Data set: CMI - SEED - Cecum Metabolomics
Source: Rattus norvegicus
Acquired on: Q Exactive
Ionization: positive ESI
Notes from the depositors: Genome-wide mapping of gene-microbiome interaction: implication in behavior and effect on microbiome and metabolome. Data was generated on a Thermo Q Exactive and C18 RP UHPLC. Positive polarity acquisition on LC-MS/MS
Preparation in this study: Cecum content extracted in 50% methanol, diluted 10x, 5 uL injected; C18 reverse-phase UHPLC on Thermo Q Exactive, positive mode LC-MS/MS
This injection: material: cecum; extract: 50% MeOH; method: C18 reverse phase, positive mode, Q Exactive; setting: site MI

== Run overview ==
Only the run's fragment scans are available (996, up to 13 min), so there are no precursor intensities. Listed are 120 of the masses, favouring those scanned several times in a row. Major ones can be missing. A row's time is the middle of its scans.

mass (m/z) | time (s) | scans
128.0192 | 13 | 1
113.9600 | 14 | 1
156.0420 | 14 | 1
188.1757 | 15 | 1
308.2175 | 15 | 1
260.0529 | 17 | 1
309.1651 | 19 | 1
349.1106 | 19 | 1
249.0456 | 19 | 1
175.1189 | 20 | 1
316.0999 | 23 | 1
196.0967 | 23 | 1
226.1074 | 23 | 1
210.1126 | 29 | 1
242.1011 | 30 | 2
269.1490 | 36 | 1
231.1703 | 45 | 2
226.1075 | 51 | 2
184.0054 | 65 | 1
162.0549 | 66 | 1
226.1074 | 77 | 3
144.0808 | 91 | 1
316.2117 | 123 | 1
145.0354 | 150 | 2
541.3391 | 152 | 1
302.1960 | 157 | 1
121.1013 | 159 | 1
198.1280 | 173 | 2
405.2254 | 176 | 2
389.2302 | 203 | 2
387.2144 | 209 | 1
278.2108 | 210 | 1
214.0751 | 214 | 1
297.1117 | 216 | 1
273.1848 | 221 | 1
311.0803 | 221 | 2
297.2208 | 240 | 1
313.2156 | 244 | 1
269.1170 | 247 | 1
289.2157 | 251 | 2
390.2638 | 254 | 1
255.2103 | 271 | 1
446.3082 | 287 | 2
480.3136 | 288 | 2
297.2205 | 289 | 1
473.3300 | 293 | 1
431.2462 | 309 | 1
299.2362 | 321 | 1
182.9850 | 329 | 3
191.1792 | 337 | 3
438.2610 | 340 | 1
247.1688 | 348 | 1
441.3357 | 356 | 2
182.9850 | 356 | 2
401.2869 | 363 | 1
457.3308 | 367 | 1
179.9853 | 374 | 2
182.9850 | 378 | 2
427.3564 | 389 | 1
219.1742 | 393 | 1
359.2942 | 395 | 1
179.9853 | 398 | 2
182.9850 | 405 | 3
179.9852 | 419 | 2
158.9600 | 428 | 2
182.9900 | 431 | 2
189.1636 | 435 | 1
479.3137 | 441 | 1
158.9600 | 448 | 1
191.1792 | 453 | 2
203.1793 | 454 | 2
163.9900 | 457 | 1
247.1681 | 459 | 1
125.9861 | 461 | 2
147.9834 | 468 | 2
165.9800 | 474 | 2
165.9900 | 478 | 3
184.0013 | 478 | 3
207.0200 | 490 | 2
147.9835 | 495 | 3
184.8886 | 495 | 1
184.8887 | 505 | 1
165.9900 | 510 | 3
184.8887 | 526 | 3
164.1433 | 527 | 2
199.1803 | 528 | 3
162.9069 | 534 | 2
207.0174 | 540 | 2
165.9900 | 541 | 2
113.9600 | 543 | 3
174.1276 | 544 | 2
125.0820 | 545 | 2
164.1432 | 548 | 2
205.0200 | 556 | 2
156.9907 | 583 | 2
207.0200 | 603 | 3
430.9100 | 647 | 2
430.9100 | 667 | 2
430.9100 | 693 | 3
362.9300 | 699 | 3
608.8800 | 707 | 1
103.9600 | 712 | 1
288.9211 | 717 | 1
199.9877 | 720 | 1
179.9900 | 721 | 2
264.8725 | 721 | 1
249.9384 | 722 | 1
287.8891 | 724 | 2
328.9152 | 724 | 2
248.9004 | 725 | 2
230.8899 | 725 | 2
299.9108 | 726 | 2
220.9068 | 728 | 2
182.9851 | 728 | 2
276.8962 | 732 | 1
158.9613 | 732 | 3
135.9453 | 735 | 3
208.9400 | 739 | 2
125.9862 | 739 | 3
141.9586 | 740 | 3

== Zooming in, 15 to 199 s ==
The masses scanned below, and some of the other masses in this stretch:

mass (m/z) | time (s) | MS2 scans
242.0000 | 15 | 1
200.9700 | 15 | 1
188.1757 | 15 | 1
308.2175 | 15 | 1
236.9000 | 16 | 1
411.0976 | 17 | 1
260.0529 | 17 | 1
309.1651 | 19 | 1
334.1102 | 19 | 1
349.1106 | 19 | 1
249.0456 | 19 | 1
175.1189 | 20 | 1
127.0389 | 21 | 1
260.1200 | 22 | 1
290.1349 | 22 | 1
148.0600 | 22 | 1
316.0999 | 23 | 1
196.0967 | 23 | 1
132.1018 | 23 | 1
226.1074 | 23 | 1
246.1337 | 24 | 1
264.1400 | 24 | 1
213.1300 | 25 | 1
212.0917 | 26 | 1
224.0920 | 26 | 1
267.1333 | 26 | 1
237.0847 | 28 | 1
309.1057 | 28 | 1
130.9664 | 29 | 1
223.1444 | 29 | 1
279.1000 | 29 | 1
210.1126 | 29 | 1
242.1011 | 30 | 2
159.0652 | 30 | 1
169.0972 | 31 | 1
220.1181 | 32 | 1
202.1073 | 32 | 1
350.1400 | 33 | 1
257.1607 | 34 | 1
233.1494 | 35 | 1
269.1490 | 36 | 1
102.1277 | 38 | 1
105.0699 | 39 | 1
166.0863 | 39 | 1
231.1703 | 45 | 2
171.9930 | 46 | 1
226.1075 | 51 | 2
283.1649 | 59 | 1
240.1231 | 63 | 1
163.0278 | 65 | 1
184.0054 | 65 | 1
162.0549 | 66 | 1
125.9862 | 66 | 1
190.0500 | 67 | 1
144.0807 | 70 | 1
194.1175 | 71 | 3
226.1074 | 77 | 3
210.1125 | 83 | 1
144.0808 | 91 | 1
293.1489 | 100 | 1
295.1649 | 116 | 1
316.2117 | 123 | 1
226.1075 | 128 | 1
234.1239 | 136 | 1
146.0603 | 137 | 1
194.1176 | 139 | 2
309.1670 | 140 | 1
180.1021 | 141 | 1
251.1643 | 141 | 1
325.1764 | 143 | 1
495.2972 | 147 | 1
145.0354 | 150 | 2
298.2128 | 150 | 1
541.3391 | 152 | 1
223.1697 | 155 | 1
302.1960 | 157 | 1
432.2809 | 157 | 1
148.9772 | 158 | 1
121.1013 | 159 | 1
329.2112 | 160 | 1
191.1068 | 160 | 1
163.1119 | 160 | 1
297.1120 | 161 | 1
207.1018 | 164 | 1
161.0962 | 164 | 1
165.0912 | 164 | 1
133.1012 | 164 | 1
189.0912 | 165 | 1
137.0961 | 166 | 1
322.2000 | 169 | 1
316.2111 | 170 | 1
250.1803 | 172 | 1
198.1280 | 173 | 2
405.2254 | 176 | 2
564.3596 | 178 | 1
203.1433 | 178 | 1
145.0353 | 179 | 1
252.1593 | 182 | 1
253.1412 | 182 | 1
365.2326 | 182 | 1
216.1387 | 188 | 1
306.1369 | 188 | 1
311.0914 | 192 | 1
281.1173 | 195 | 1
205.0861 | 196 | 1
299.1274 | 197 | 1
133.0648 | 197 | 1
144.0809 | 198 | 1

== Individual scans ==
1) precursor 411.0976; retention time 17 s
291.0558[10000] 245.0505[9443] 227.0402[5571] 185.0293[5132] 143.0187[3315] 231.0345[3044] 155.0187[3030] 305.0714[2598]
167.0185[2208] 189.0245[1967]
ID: Precursor loses C6H12O6 to 231.0345.

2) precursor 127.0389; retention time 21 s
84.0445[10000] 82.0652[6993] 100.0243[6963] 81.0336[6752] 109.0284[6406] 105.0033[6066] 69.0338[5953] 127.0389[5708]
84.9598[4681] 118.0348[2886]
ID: Precursor loses H2O to 109.0284, CH2O2 to 81.0336. Fragments with one fitting formula: 109.0284 C6H5O2+, 81.0336 C5H5O+, 69.0338 C4H5O+.

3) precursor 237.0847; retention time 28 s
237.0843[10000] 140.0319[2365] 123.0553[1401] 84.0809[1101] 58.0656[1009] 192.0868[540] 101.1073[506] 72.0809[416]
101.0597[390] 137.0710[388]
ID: Ion formula probably C9H14N2NaO4+. Confidence 0.70.
Peak assignments: 237.0843 C9H14N2NaO4+ precursor; 140.0319 C4H7NNaO3+; 137.0710 C7H9N2O+; 123.0553 C6H7N2O+; 101.1073 C5H13N2+; 101.0597 C5H9O2+; 84.0809 C5H10N+; 72.0809 C4H10N+; 58.0656 C3H8N+

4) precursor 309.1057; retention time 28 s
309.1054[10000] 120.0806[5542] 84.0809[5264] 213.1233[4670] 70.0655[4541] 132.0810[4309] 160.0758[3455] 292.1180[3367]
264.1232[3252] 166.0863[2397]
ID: Fragments with one fitting formula: 132.0810 C9H10N+, 120.0806 C8H10N+, 84.0809 C5H10N+, 70.0655 C4H8N+. Commonly read as 120.0806 (phenylalanine immonium), 84.0809 (lysine or pipecolate immonium), 70.0655 (proline immonium), though other structures fit. Tentative formulas, best first: C12H18N2NaO6+ 0.13.

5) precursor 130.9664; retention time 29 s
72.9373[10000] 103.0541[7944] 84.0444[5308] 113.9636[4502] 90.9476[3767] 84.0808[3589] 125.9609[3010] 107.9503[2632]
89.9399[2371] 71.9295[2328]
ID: Likely iron adduct ion: FeC2H5NO2+. Confidence 0.97.

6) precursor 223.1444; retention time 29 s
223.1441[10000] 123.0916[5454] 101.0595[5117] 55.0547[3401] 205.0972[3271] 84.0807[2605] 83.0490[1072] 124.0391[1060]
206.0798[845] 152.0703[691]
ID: Ion formula probably C12H19N2O2+. Confidence 0.64.
Peak assignments: 223.1441 C12H19N2O2+ precursor; 152.0703 C8H10NO2+; 124.0391 C6H6NO2+; 123.0916 C7H11N2+; 101.0595 C5H9O2+; 84.0807 C5H10N+; 83.0490 C5H7O+; 55.0547 C4H7+

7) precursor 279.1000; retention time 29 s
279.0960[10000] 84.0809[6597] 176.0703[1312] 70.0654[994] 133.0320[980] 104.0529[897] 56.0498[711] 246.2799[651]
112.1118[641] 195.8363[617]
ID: Fragments with one fitting formula: 112.1118 C7H14N+, 84.0809 C5H10N+, 70.0654 C4H8N+, 56.0498 C3H6N+. Commonly read as 84.0809 (lysine or pipecolate immonium), 70.0654 (proline immonium), though other structures fit. Tentative formulas, best first: C10H19N2O5S+ 0.29; C13H16ClN4O+ 0.15.

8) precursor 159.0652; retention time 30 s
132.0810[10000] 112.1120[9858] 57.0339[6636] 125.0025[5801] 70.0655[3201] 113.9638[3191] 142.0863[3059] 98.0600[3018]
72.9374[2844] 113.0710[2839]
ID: Fragments with one fitting formula: 113.0710 C5H9N2O+, 98.0600 C5H8NO+, 57.0339 C3H5O+.

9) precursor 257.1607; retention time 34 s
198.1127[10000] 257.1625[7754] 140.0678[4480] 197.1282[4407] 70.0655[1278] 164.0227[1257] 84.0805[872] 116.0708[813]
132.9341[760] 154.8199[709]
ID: Fragments with one fitting formula: 116.0708 C5H10NO2+, 84.0805 C5H10N+, 70.0655 C4H8N+.

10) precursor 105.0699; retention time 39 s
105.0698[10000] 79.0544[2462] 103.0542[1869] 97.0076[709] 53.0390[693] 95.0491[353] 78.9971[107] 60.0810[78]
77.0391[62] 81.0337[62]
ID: Composition C8H9+; not identified further. Confidence 1.00.
Peak assignments: 105.0698 C8H9+ precursor; 79.0544 C6H7+; 53.0390 C4H5+

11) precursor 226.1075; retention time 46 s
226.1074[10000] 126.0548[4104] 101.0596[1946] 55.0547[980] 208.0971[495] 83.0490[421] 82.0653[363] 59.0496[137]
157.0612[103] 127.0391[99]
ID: Ion formula probably C11H16NO4+. Confidence 0.63.
Structure candidates for C11H15NO4 [M+H]+, most likely first: 5-(3-hydroxy-2-methyl-4-oxo-1-pyridinyl)pentanoic acid, Cc1c(O)c(=O)ccn1CCCCC(=O)O: 0.35; something else: 0.65
Peak assignments: 226.1074 C11H16NO4+ precursor; 208.0971 C11H14NO3+; 126.0548 C6H8NO2+; 101.0596 C5H9O2+; 83.0490 C5H7O+; 82.0653 C5H8N+; 55.0547 C4H7+

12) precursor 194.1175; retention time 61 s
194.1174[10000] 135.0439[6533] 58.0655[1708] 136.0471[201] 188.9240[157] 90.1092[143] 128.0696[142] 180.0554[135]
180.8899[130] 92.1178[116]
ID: Composition C11H16NO2+; not identified further. Confidence 0.99.
Structure candidates for C11H16NO2 [M]+, most likely first: (4-carboxyphenyl)methyl-trimethylazanium, C[N+](C)(C)Cc1ccc(C(=O)O)cc1: 0.15; C[N+](C)(C)CC(=O)c1ccc(O)cc1 (in silico): 0.07; something else: 0.78
Peak assignments: 194.1174 C11H16NO2+ precursor; 135.0439 C8H7O2+; 58.0655 C3H8N+

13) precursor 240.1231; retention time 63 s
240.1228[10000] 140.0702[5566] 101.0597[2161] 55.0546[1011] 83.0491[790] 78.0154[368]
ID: Composition C12H18NO4+; not identified further. Confidence 0.99.
Structure candidates for C12H17NO4 [M+H]+, most likely first: CCc1c(O)c(=O)ccn1CCCCC(=O)O (in silico): 0.17; something else: 0.83
Peak assignments: 240.1228 C12H18NO4+ precursor; 140.0702 C7H10NO2+; 101.0597 C5H9O2+; 83.0491 C5H7O+; 55.0546 C4H7+

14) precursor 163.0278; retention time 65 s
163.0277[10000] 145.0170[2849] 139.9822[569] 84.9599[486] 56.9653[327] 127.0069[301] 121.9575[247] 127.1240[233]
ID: Precursor loses H2O to 145.0170, 2 H2O to 127.0069.

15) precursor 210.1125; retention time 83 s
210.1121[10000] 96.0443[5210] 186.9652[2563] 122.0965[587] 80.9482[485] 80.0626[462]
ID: C11H16NO3+; most likely C11H15NO3 as [M+H]+. No structure assigned. Confidence 0.90.
Peak assignments: 210.1121 C11H16NO3+ precursor; 122.0965 C8H12N+; 96.0443 C5H6NO+

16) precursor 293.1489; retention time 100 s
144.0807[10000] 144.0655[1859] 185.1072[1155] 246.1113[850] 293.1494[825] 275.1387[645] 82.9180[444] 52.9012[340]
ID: C15H21N2O4+; most likely C15H20N2O4 as [M+H]+. No structure assigned. Confidence 0.70.
Peak assignments: 293.1494 C15H21N2O4+ precursor; 275.1387 C15H19N2O3+; 246.1113 C14H16NO3+; 185.1072 C12H13N2+; 144.0807 C10H10N+; 144.0655 C6H10NO3+

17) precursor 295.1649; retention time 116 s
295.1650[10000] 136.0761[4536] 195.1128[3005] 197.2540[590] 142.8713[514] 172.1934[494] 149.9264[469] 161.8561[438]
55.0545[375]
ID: Composition C15H23N2O4+; not identified further. Confidence 0.99.
Peak assignments: 295.1650 C15H23N2O4+ precursor; 195.1128 C10H15N2O2+; 136.0761 C8H10NO+; 55.0545 C4H7+

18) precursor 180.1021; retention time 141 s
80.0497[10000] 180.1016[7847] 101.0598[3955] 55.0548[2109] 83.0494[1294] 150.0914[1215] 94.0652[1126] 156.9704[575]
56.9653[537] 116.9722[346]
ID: Composition C10H14NO2+; not identified further. Confidence 1.00.
Structure candidates for C10H14NO2 [M]+, most likely first: carboxybutylpyridinium, O=C(O)CCCC[n+]1ccccc1: 0.29; something else: 0.71
Peak assignments: 180.1016 C10H14NO2+ precursor; 150.0914 C9H12NO+; 101.0598 C5H9O2+; 94.0652 C6H8N+; 83.0494 C5H7O+; 80.0497 C5H6N+; 55.0548 C4H7+

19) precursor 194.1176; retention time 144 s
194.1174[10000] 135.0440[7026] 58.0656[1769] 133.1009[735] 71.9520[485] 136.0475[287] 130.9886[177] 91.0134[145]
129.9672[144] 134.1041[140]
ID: Composition C11H16NO2+; not identified further. Confidence 1.00.
Peak assignments: 194.1174 C11H16NO2+ precursor; 135.0440 C8H7O2+; 133.1009 C10H13+; 58.0656 C3H8N+

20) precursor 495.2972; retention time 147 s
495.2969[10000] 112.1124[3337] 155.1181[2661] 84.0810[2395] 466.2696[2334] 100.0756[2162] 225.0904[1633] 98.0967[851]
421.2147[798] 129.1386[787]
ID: C28H39N4O4+; most likely C28H38N4O4 as [M+H]+. No structure assigned. Confidence 0.93.
Structure candidates for C28H38N4O4 [M+H]+, most likely first: O=C1CC2NCCCNCCCCN(CCCN1)C(=O)CCc1ccc(O)c(c1)Oc1ccc2cc1 (in silico): 0.17; O=C1CC2NCCCNCCCCN(CCCN1)C(=O)C(Cc1ccc(O)cc1)c1cc2ccc1O (in silico): 0.03; something else: 0.80
Peak assignments: 495.2969 C28H39N4O4+ precursor; 466.2696 C27H36N3O4+; 225.0904 C15H13O2+; 155.1181 C8H15N2O+; 129.1386 C7H17N2+; 112.1124 C7H14N+; 100.0756 C5H10NO+; 98.0967 C6H12N+; 84.0810 C5H10N+

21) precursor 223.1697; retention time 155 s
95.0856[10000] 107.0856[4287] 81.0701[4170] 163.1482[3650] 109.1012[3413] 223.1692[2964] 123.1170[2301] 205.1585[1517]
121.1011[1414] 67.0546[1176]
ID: Composition C14H23O2+; not identified further. Confidence 1.00.
Peak assignments: 223.1692 C14H23O2+ precursor; 205.1585 C14H21O+; 163.1482 C12H19+; 123.1170 C9H15+; 121.1011 C9H13+; 109.1012 C8H13+; 107.0856 C8H11+; 95.0856 C7H11+; 81.0701 C6H9+; 67.0546 C5H7+

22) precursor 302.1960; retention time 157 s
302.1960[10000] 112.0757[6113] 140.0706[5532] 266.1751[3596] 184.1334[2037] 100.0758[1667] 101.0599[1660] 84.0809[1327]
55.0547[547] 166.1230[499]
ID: C15H28NO5+; most likely C15H27NO5 as [M+H]+. No structure assigned. Confidence 0.93.
Peak assignments: 302.1960 C15H28NO5+ precursor; 266.1751 C15H24NO3+; 184.1334 C10H18NO2+; 166.1230 C10H16NO+; 140.0706 C7H10NO2+; 112.0757 C6H10NO+; 101.0599 C5H9O2+; 100.0758 C5H10NO+; 84.0809 C5H10N+; 55.0547 C4H7+

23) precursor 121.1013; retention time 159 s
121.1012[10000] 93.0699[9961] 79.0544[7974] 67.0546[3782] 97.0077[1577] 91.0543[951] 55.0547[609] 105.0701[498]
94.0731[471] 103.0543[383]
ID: Composition C9H13+; not identified further. Confidence 1.00.
Peak assignments: 121.1012 C9H13+ precursor; 105.0701 C8H9+; 93.0699 C7H9+; 91.0543 C7H7+; 79.0544 C6H7+; 67.0546 C5H7+; 55.0547 C4H7+

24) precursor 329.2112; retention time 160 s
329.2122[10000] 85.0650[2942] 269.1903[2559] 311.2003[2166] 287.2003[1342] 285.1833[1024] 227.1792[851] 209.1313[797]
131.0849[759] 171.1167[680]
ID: Composition C21H29O3+; not identified further. Confidence 1.00.
Structure candidates for C21H28O3 [M+H]+, most likely first: CC(=O)C1CCC2C3CCC45OC4C(=O)CCC5(C)C3=CCC12C: 0.07; 11-Ketoprogesterone, CC(=O)C1CCC2C3CCC4=CC(=O)CCC4(C)C3C(=O)CC12C: 0.07; CC(=O)OC1=CC2=CCC3C4CCC(=O)C4(C)CCC3C2(C)CC1: 0.03; something else: 0.83
Peak assignments: 329.2122 C21H29O3+ precursor; 311.2003 C21H27O2+; 287.2003 C19H27O2+; 269.1903 C19H25O+; 227.1792 C17H23+; 171.1167 C13H15+; 131.0849 C10H11+; 85.0650 C5H9O+

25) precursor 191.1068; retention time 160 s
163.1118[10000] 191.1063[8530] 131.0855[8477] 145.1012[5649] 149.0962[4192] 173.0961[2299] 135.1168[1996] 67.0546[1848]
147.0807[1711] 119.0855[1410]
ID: Composition C12H15O2+; not identified further. Confidence 1.00.
Peak assignments: 191.1063 C12H15O2+ precursor; 173.0961 C12H13O+; 163.1118 C11H15O+; 149.0962 C10H13O+; 147.0807 C10H11O+; 145.1012 C11H13+; 135.1168 C10H15+; 131.0855 C10H11+; 119.0855 C9H11+; 67.0546 C5H7+

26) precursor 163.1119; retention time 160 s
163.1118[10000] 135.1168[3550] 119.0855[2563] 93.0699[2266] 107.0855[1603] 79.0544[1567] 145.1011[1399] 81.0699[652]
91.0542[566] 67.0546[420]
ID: Composition C11H15O+; not identified further. Confidence 1.00.
Peak assignments: 163.1118 C11H15O+ precursor; 145.1011 C11H13+; 135.1168 C10H15+; 119.0855 C9H11+; 107.0855 C8H11+; 93.0699 C7H9+; 91.0542 C7H7+; 81.0699 C6H9+; 79.0544 C6H7+; 67.0546 C5H7+

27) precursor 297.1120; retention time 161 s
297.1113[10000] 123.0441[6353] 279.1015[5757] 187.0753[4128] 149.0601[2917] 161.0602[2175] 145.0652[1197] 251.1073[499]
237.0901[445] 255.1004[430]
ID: Composition C18H17O4+; not identified further. Confidence 1.00.
Peak assignments: 297.1113 C18H17O4+ precursor; 279.1015 C18H15O3+; 255.1004 C16H15O3+; 251.1073 C17H15O2+; 237.0901 C16H13O2+; 187.0753 C12H11O2+; 161.0602 C10H9O2+; 149.0601 C9H9O2+; 145.0652 C10H9O+; 123.0441 C7H7O2+

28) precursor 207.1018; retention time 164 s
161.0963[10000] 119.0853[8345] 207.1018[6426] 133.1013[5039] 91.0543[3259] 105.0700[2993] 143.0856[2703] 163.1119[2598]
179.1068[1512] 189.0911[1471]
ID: Composition C12H15O3+; not identified further. Confidence 1.00.
Peak assignments: 207.1018 C12H15O3+ precursor; 189.0911 C12H13O2+; 179.1068 C11H15O2+; 163.1119 C11H15O+; 161.0963 C11H13O+; 143.0856 C11H11+; 133.1013 C10H13+; 119.0853 C9H11+; 105.0700 C8H9+; 91.0543 C7H7+

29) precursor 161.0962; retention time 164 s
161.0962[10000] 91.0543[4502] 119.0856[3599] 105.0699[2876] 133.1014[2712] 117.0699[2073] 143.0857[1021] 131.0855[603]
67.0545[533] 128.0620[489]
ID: Composition C11H13O+; not identified further. Confidence 1.00.
Peak assignments: 161.0962 C11H13O+ precursor; 143.0857 C11H11+; 133.1014 C10H13+; 131.0855 C10H11+; 128.0620 C10H8+•; 119.0856 C9H11+; 117.0699 C9H9+; 105.0699 C8H9+; 91.0543 C7H7+; 67.0545 C5H7+

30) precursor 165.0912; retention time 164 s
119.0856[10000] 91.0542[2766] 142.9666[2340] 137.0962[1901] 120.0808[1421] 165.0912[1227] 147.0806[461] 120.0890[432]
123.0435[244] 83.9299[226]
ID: Precursor ion composition C10H13O2+; no structure assigned.
Peak assignments: 165.0912 C10H13O2+ precursor; 147.0806 C10H11O+; 137.0962 C9H13O+; 119.0856 C9H11+; 91.0542 C7H7+

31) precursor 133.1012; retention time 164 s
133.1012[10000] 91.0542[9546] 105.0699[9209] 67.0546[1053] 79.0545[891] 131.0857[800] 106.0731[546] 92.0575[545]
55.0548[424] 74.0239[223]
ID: Composition C10H13+; not identified further. Confidence 1.00.
Peak assignments: 133.1012 C10H13+ precursor; 105.0699 C8H9+; 91.0542 C7H7+; 79.0545 C6H7+; 67.0546 C5H7+; 55.0548 C4H7+

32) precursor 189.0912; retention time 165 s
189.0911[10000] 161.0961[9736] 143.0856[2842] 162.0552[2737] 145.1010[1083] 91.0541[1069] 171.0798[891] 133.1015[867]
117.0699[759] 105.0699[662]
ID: Composition C12H13O2+; not identified further. Confidence 1.00.
Peak assignments: 189.0911 C12H13O2+ precursor; 171.0798 C12H11O+; 161.0961 C11H13O+; 145.1010 C11H13+; 143.0856 C11H11+; 133.1015 C10H13+; 117.0699 C9H9+; 105.0699 C8H9+; 91.0541 C7H7+

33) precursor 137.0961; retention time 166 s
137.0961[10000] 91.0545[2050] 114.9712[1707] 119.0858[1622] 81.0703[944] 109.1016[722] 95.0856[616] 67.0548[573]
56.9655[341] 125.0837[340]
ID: Composition C9H13O+; not identified further. Confidence 1.00.
Peak assignments: 137.0961 C9H13O+ precursor; 119.0858 C9H11+; 109.1016 C8H13+; 95.0856 C7H11+; 91.0545 C7H7+; 81.0703 C6H9+; 67.0548 C5H7+

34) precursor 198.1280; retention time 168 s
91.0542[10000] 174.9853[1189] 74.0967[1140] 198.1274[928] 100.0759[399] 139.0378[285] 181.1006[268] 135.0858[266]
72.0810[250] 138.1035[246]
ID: Composition C14H16N+; not identified further. Confidence 1.00.
Peak assignments: 198.1274 C14H16N+ precursor; 91.0542 C7H7+

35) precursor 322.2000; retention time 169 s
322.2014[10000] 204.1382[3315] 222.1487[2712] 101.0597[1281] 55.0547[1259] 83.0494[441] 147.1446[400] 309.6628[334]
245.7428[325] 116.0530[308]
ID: Composition C18H28NO4+; not identified further. Confidence 1.00.
Peak assignments: 322.2014 C18H28NO4+ precursor; 222.1487 C13H20NO2+; 204.1382 C13H18NO+; 101.0597 C5H9O2+; 83.0494 C5H7O+; 55.0547 C4H7+

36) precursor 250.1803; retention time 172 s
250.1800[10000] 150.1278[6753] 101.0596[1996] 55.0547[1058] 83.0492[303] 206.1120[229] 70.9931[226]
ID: Composition C15H24NO2+; not identified further. Confidence 1.00.
Peak assignments: 250.1800 C15H24NO2+ precursor; 150.1278 C10H16N+; 101.0596 C5H9O2+; 83.0492 C5H7O+; 55.0547 C4H7+

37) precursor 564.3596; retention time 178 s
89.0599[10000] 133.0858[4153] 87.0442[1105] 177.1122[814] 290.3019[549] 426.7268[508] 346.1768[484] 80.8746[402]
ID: dodecaethylene glycol, OCCOCCOCCOCCOCCOCCOCCOCCOCCOCCOCCOCCO; C24H50O13, [M+NH4]+. No standard was run. Confidence 0.96. Likely class: Organooxygen compounds.
Structure candidates for C24H50O13 [M+NH4]+, most likely first: dodecaethylene glycol, OCCOCCOCCOCCOCCOCCOCCOCCOCCOCCOCCOCCO: 0.96; something else: 0.04
Peak assignments: 177.1122 C8H17O4+ from *CCOCCOCCOCCO; 133.0858 C6H13O3+ from *CCOCCOCCO; 89.0599 C4H9O2+ from *CCOCCO; 87.0442 C4H7O2+

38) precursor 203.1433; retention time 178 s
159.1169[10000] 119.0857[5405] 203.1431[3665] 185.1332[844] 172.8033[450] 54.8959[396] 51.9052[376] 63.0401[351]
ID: Composition C14H19O+; not identified further. Confidence 0.99.
Peak assignments: 203.1431 C14H19O+ precursor; 185.1332 C14H17+; 159.1169 C12H15+; 119.0857 C9H11+

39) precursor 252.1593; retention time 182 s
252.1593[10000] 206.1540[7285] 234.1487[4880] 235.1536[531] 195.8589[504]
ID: C14H22NO3+; most likely C14H21NO3 as [M+H]+. No structure assigned. Confidence 0.93.
Structure candidates for C14H21NO3 [M+H]+, most likely first: CC(C)CC(NCCc1ccc(O)cc1)C(=O)O: 0.10; 8-(5-hydroxy-6-methyl-2-pyridinyl)octanoic acid, Cc1nc(CCCCCCCC(=O)O)ccc1O: 0.06; 2-[(2-hydroxy-2-phenylethyl)amino]-4-methylpentanoic acid, CC(C)CC(NCC(O)c1ccccc1)C(=O)O: 0.05; something else: 0.79
Peak assignments: 252.1593 C14H22NO3+ precursor; 234.1487 C14H20NO2+; 206.1540 C13H20NO+

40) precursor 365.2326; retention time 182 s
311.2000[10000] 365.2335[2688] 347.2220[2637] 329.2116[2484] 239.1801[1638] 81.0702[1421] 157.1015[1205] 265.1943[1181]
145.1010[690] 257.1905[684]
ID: C21H33O5+; most likely C21H32O5 as [M+H]+. No structure assigned. Confidence 0.84.
Structure candidates for C21H32O5 [M+H]+, most likely first: 3a,11b,21-Trihydroxy-20-oxo-5b-pregnan-18-al, CC12CCC(O)CC1CCC1C2C(O)CC2(C=O)C(C(=O)CO)CCC12: 0.27; Tetrahydrocortisone, CC12CCC(O)CC1CCC1C2C(=O)CC2(C)C1CCC2(O)C(=O)CO: 0.16; Tetrahydroaldosterone, CC12CCC(O)CC1CCC1C2C2CC3(C(O)O2)C(C(=O)CO)CCC13: 0.05; something else: 0.52
Peak assignments: 365.2335 C21H33O5+ precursor; 347.2220 C21H31O4+; 329.2116 C21H29O3+; 311.2000 C21H27O2+; 265.1943 C20H25+; 257.1905 C18H25O+; 239.1801 C18H23+; 157.1015 C12H13+; 145.1010 C11H13+; 81.0702 C6H9+

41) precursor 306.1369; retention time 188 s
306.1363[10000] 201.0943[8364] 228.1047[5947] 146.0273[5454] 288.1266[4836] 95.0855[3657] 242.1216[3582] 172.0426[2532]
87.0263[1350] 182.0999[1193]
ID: C13H24NO5S+; most likely C13H23NO5S as [M+H]+. No structure assigned. Confidence 0.99.
Peak assignments: 306.1363 C13H24NO5S+ precursor; 288.1266 C13H22NO4S+; 242.1216 C12H20NO2S+; 228.1047 C11H18NO2S+; 201.0943 C10H17O2S+; 182.0999 C10H16NS+; 172.0426 C7H10NO2S+; 146.0273 C5H8NO2S+; 95.0855 C7H11+; 87.0263 C4H7S+

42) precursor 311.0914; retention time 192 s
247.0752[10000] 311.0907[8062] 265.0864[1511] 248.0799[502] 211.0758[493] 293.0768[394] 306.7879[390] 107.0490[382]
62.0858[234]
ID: C18H15O5+; most likely C18H14O5 as [M+H]+. No structure assigned. Confidence 0.96.
Peak assignments: 311.0907 C18H15O5+ precursor; 265.0864 C17H13O3+; 247.0752 C17H11O2+; 211.0758 C14H11O2+

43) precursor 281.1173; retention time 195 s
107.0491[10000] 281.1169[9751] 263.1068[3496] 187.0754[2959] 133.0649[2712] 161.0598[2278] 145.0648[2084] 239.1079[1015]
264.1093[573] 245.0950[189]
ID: Composition C18H17O3+; not identified further. Confidence 1.00.
Peak assignments: 281.1169 C18H17O3+ precursor; 263.1068 C18H15O2+; 187.0754 C12H11O2+; 161.0598 C10H9O2+; 145.0648 C10H9O+; 133.0649 C9H9O+; 107.0491 C7H7O+

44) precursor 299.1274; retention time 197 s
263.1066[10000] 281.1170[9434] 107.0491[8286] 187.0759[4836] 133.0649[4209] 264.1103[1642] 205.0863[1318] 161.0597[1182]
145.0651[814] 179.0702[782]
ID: Enterolactone, C18H18O4, [M+H]+, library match (level 2). SMILES c1(CC2C(=O)OCC2Cc2cccc(O)c2)cccc(O)c1.
Peak assignments: 281.1170 C18H17O3+; 263.1066 C18H15O2+; 205.0863 C12H13O3+; 187.0759 C12H11O2+; 179.0702 C10H11O3+; 161.0597 C10H9O2+; 145.0651 C10H9O+; 133.0649 C9H9O+; 107.0491 C7H7O+ from *Cc1cccc(O)c1

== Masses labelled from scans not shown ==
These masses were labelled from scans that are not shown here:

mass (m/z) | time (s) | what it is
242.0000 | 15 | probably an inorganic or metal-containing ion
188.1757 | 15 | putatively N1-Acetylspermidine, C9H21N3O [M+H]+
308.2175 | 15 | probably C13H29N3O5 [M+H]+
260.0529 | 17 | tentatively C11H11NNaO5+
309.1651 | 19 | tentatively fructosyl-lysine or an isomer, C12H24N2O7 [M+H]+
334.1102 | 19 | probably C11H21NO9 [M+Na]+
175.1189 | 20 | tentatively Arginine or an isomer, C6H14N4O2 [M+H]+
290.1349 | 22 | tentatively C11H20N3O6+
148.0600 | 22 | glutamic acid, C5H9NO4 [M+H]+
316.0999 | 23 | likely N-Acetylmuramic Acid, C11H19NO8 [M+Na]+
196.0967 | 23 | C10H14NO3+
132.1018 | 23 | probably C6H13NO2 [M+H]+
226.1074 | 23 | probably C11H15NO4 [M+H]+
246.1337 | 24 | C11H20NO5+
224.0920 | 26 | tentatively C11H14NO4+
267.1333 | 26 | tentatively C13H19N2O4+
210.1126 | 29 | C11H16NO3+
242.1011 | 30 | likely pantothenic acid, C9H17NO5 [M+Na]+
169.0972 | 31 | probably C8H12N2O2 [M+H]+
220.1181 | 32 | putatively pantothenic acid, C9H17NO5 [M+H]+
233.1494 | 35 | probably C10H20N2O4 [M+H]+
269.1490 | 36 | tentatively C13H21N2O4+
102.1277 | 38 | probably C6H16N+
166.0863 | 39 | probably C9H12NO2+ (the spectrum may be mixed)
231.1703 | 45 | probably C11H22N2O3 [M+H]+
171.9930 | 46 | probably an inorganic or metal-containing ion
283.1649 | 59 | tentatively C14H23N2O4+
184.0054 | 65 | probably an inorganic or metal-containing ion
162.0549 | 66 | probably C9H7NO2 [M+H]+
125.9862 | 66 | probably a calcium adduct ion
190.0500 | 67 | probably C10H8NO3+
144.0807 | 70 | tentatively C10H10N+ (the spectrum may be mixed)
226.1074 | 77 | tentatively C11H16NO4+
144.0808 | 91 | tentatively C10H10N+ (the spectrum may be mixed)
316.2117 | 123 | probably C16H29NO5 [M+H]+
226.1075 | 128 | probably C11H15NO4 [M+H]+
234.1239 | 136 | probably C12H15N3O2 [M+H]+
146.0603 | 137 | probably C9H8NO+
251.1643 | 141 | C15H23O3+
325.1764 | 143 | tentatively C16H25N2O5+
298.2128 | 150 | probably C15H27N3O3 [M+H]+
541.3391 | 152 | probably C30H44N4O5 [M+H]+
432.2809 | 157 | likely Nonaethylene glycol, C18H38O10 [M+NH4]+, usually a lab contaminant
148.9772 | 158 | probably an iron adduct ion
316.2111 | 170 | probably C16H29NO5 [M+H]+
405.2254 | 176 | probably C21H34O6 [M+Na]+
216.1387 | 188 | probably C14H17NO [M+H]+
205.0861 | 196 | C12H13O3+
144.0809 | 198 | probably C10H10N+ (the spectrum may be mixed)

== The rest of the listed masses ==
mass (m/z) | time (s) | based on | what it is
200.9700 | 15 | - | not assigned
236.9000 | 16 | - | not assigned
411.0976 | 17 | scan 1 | not assigned
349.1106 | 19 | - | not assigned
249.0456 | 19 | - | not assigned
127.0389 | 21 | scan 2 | not assigned
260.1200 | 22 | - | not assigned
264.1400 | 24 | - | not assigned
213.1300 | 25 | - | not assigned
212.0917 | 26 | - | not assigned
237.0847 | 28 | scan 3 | tentatively C9H14N2NaO4+
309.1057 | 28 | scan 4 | not assigned
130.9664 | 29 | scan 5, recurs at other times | probably an iron adduct ion (perhaps background, or a peak's tail)
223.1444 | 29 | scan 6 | tentatively C12H19N2O2+
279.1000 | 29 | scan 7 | not assigned
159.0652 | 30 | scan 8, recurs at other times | not assigned (perhaps background, or a peak's tail)
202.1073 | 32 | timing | probably [M+H-H2O]+ of the molecule that gives 220.1181 (putatively pantothenic acid)
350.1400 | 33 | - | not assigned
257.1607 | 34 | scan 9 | not assigned
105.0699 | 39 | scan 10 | C8H9+
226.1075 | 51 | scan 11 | tentatively C11H16NO4+
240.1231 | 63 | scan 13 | C12H18NO4+
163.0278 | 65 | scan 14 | not assigned
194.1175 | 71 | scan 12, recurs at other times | C11H16NO2+ (perhaps background, or a peak's tail)
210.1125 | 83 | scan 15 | probably C11H15NO3 [M+H]+
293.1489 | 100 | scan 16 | probably C15H20N2O4 [M+H]+
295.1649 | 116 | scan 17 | C15H23N2O4+
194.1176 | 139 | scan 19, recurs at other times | C11H16NO2+ (perhaps background, or a peak's tail)
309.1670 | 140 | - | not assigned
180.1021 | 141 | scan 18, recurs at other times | C10H14NO2+ (perhaps background, or a peak's tail)
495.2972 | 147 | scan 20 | probably C28H38N4O4 [M+H]+
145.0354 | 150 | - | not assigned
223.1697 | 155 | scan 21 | C14H23O2+
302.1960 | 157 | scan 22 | probably C15H27NO5 [M+H]+
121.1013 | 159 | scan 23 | C9H13+
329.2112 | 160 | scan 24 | C21H29O3+
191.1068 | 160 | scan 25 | C12H15O2+
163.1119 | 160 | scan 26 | C11H15O+
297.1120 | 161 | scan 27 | C18H17O4+
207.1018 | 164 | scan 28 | C12H15O3+
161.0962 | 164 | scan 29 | C11H13O+
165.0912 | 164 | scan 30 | C10H13O2+
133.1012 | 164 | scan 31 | C10H13+
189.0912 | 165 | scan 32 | C12H13O2+
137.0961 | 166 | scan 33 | C9H13O+
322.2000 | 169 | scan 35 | C18H28NO4+
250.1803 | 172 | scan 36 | C15H24NO2+
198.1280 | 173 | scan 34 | C14H16N+
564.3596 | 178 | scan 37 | dodecaethylene glycol, C24H50O13 [M+NH4]+, usually a lab contaminant
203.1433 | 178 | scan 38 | C14H19O+
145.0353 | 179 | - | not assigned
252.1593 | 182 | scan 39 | probably C14H21NO3 [M+H]+
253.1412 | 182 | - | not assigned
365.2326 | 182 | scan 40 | probably C21H32O5 [M+H]+
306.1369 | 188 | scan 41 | probably C13H23NO5S [M+H]+
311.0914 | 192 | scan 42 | probably C18H14O5 [M+H]+
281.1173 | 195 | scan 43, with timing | probably [M+H-H2O]+ of the molecule that gives 299.1274 (putatively Enterolactone)
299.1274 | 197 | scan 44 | putatively Enterolactone, C18H18O4 [M+H]+
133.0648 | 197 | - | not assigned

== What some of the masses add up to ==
- At 32 s, 2 masses probably come from one molecule, putatively pantothenic acid (C9H17NO5): 220.1181 [M+H]+ and 202.1073 [M+H-H2O]+.
- At 197 s, 2 masses probably come from one molecule, putatively Enterolactone (C18H18O4): 299.1274 [M+H]+ and 281.1173 [M+H-H2O]+.